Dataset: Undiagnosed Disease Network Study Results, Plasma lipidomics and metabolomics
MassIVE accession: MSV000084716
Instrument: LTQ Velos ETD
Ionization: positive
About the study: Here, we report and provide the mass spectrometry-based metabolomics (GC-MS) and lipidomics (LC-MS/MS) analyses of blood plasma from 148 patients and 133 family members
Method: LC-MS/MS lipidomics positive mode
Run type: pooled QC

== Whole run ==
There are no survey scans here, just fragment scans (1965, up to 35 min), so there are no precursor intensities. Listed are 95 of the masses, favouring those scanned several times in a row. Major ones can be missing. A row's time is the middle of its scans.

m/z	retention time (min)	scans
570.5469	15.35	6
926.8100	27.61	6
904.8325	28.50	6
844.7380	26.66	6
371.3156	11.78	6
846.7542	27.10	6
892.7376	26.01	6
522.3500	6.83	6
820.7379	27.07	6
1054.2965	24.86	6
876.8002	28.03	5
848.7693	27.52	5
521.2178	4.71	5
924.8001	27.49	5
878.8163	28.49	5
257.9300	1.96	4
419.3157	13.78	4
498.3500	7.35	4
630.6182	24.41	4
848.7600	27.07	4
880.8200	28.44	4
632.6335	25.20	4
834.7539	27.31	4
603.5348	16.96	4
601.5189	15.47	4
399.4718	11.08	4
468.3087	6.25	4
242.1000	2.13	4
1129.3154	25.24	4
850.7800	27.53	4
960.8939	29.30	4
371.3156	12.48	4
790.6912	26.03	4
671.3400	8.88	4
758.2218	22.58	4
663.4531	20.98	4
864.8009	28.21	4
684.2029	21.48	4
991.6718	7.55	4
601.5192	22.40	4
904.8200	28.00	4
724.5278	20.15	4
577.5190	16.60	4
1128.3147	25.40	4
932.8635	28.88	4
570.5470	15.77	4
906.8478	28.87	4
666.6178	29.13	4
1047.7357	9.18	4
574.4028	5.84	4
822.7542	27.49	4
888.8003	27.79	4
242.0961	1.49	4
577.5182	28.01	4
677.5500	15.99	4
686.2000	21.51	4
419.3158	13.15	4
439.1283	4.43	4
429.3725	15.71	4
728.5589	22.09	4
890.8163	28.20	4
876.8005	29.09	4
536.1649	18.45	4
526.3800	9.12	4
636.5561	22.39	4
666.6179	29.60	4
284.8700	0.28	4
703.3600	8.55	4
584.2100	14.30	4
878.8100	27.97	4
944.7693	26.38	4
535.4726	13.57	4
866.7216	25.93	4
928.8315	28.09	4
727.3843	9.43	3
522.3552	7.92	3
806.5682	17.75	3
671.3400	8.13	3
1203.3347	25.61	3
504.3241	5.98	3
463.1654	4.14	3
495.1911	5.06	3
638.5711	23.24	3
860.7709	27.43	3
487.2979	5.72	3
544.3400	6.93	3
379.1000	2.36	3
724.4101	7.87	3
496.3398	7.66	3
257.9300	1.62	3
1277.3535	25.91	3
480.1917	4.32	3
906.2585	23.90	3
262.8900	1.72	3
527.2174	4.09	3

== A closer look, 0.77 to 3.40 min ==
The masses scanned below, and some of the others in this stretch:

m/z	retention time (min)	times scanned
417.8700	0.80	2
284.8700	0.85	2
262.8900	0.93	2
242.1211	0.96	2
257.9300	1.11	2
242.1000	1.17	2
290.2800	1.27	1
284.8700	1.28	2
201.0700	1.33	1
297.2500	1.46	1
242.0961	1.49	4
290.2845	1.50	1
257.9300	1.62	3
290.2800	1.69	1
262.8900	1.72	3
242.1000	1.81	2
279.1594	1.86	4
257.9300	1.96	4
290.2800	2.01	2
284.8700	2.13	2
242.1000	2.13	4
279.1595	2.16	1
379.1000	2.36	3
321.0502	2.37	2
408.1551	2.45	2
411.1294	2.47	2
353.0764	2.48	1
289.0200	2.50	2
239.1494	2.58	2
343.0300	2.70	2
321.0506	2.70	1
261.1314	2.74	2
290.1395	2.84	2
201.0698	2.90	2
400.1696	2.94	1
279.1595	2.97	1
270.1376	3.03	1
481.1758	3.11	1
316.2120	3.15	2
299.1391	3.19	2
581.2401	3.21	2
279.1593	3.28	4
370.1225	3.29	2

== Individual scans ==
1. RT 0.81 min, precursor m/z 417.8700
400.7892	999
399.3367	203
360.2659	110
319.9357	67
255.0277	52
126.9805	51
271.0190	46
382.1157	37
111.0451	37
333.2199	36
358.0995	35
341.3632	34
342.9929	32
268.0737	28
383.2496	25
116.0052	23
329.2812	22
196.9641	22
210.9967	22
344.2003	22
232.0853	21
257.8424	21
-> Likely inorganic or metal-containing ion. This scan alone may not settle the call.

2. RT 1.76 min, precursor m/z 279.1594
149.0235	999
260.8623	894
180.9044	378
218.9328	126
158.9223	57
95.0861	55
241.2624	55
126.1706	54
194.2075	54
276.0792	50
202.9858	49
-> Composition C16H23O4+; not identified further. This scan alone may not settle the call.

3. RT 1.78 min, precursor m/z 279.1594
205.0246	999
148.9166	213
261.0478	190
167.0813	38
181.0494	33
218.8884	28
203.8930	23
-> Composition C16H23O4+; not identified further. This scan alone may not settle the call. Some main peaks are unassigned, so the spectrum may be mixed.

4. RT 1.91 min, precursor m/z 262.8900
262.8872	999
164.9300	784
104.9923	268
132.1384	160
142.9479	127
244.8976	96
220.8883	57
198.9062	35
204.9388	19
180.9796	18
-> Likely inorganic or metal-containing ion.

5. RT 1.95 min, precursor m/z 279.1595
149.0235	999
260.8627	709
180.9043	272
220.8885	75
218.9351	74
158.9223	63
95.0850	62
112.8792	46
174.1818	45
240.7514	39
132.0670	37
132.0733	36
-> Likely formula C16H22O4 ([M+H]+, ion C16H23O4+). Likely class: Benzene and substituted derivatives. This scan alone may not settle the call.
Peak formulas, by exact mass:
  95.0850 C7H11+ loss of C9H12O4
  149.0235 C8H5O3+ loss of C8H18O

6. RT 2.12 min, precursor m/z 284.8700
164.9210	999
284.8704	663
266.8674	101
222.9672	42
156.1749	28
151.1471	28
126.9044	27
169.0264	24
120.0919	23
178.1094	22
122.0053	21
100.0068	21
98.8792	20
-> Likely inorganic or metal-containing ion.

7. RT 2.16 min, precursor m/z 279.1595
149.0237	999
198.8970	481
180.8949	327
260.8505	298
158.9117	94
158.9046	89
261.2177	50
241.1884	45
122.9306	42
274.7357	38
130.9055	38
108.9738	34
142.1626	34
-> Best ion formula, uncertain: C16H23O4+. This scan alone may not settle the call.

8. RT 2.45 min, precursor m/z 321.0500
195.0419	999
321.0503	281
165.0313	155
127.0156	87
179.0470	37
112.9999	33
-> Formula candidates: C8H19O9P2+ 0.78; C14H15ClNaO5+ 0.14. Top candidate: [M+H]+ of C8H18O9P2. If C8H19O9P2+: peaks explained: 195.0419 C6H12O5P+, 165.0313 C5H10O4P+, 127.0156 C2H8O4P+.

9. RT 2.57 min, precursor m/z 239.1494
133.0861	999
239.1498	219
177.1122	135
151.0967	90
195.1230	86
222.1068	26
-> [M+H]+ of C10H22O6: pentaethylene glycol, OCCOCCOCCOCCOCCO. Likely class: Organooxygen compounds.
Candidates for C10H22O6 [M+H]+, with the chance of each:
  pentaethylene glycol, OCCOCCOCCOCCOCCO, p=0.93
  something else, p=0.07
Peak formulas, by exact mass:
  133.0861 C6H13O3+ loss of C4H10O3
  151.0967 C6H15O4+ loss of C4H8O2
  177.1122 C8H17O4+ loss of C2H6O2
  195.1230 C8H19O5+ loss of C2H4O
  239.1498 C10H23O6+ precursor

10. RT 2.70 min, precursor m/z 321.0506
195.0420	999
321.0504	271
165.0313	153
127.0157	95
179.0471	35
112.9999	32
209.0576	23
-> Formula candidates: C8H19O9P2+ 0.24.

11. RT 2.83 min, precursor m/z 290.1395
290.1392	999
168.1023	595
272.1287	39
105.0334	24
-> Level 2: Benzoylecgonine | C16H19NO4 | [M+H]+ | CN1C2CCC1C(C(=O)O)C(OC(=O)c1ccccc1)C2. (Benzene and substituted derivatives).
Peak formulas, by exact mass:
  105.0334 C7H5O+ benzoyl
  168.1023 C9H14NO2+ loss of C7H6O2
  272.1287 C16H18NO3+ loss of H2O
  290.1392 C16H20NO4+ precursor

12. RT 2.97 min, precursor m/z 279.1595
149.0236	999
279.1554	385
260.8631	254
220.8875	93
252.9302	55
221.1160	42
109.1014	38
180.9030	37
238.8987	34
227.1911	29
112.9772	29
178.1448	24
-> Likely formula C16H22O4 ([M+H]+, ion C16H23O4+). Likely class: Benzene and substituted derivatives.
Peak formulas, by exact mass:
  149.0236 C8H5O3+ loss of C8H18O

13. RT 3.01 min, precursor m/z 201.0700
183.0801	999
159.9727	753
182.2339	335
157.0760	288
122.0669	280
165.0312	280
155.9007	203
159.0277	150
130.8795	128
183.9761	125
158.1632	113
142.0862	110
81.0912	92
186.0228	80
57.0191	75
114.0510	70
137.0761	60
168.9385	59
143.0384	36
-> Small ions: 142.0862 C7H12NO2+.

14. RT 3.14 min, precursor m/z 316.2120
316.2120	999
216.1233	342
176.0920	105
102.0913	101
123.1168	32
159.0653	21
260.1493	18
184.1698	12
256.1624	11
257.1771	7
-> Tentatively COC(=O)CCC(=O)OCCN1C(C)(C)CC(O)CC1(C)C (C16H29NO5, [M+H]+).
Candidates for C16H29NO5 [M+H]+, with the chance of each:
  COC(=O)CCC(=O)OCCN1C(C)(C)CC(O)CC1(C)C, p=0.64
  C=C(CC(=O)OC)OOCCN1C(C)(C)CC(O)CC1(C)C, p=0.06
  COC(=O)CCC(=O)OCCN1C(C)(C)CCC(O)C1(C)C, p=0.03
  something else, p=0.27
Peak formulas, by exact mass:
  102.0913 C5H12NO+
  123.1168 C9H15+ loss of C7H15NO5
  159.0653 C7H11O4+ loss of C9H19NO
  176.0920 C7H14NO4+ loss of C9H16O
  216.1233 C10H18NO4+ loss of C6H12O
  260.1493 C12H22NO5+ loss of C4H8
  316.2120 C16H30NO5+ precursor

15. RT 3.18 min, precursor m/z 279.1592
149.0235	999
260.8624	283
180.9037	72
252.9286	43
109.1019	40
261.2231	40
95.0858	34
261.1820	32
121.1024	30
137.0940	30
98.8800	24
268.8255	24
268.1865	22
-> Likely formula C16H22O4 ([M+H]+, ion C16H23O4+). Likely class: Benzene and substituted derivatives.
Peak formulas, by exact mass:
  109.1019 C8H13+ loss of C8H10O4
  149.0235 C8H5O3+ loss of C8H18O

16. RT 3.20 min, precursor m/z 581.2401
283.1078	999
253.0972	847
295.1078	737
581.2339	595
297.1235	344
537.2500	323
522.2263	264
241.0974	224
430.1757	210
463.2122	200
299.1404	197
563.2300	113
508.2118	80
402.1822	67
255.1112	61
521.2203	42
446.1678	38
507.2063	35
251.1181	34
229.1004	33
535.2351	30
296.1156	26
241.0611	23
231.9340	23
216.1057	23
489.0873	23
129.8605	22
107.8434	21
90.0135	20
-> Neutral losses: H2O to 563.2300, CO2 to 537.2500. Formula candidates: C32H38ClN2O6+ 0.10.

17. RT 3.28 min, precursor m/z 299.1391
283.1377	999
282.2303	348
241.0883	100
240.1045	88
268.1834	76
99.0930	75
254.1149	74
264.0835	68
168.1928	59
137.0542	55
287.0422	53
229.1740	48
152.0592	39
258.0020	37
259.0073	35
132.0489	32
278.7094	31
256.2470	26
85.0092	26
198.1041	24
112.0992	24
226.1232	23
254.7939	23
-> Best ion formula, uncertain: C17H19N2O3+. This scan alone may not settle the call. Some main peaks are unassigned, so the spectrum may be mixed.

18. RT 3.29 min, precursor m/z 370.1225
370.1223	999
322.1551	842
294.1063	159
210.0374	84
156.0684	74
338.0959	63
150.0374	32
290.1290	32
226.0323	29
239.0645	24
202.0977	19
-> Formula candidates: C16H21FN3O4S+ 0.66; C19H20N3O3S+ 0.33. Top candidate: [M+H]+ of C16H20FN3O4S. If C16H21FN3O4S+: fragments: 338.0959 C15H17FN3O3S+, 322.1551 C16H21FN3O3+, 294.1063 C14H17FN3OS+, 210.0374 C13H8NS+.

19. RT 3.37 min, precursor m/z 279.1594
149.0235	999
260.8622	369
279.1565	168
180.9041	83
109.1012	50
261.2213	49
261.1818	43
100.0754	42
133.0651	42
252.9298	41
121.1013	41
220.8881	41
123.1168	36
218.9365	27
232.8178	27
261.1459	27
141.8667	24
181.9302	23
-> Likely formula C16H22O4 ([M+H]+, ion C16H23O4+). Likely class: Benzene and substituted derivatives.
Peak formulas, by exact mass:
  109.1012 C8H13+ loss of C8H10O4
  121.1013 C9H13+ loss of C7H10O4
  133.0651 C9H9O+ loss of C7H14O3
  149.0235 C8H5O3+ loss of C8H18O
  279.1565 C16H23O4+ precursor

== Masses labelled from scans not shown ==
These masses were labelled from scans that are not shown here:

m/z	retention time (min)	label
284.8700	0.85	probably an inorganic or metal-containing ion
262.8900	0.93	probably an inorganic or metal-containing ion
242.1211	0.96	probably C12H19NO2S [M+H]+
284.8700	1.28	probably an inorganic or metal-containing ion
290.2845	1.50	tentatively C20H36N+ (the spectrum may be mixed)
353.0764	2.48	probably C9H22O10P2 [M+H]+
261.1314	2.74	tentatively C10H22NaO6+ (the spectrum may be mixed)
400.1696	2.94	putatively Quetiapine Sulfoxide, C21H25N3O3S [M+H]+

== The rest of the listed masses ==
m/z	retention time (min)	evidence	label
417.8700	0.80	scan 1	probably an inorganic or metal-containing ion
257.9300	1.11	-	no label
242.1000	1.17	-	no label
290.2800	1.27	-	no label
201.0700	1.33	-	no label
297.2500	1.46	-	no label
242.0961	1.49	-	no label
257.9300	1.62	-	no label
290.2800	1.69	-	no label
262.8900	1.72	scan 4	probably an inorganic or metal-containing ion
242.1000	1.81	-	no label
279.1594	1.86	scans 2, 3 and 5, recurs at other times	probably C16H22O4 [M+H]+ (perhaps background, or a peak's tail)
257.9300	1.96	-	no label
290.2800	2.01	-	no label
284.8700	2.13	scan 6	probably an inorganic or metal-containing ion
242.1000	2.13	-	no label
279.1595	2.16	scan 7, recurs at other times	tentatively C16H23O4+ (perhaps background, or a peak's tail)
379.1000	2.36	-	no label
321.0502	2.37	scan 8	no label
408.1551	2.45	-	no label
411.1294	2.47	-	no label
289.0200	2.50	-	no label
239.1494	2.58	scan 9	pentaethylene glycol, C10H22O6 [M+H]+, usually a lab contaminant
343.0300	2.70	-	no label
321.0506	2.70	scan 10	no label
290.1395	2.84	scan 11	putatively Benzoylecgonine, C16H19NO4 [M+H]+
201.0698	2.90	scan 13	no label
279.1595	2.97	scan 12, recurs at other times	probably C16H22O4 [M+H]+ (perhaps background, or a peak's tail)
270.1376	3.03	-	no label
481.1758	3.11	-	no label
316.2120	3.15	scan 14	tentatively COC(=O)CCC(=O)OCCN1C(C)(C)CC(O)CC1(C)C, C16H29NO5 [M+H]+, usually a lab contaminant
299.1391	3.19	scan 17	tentatively C17H19N2O3+ (the spectrum may be mixed)
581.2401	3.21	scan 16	no label
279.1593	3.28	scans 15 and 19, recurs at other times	probably C16H22O4 [M+H]+ (perhaps background, or a peak's tail)
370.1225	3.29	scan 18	no label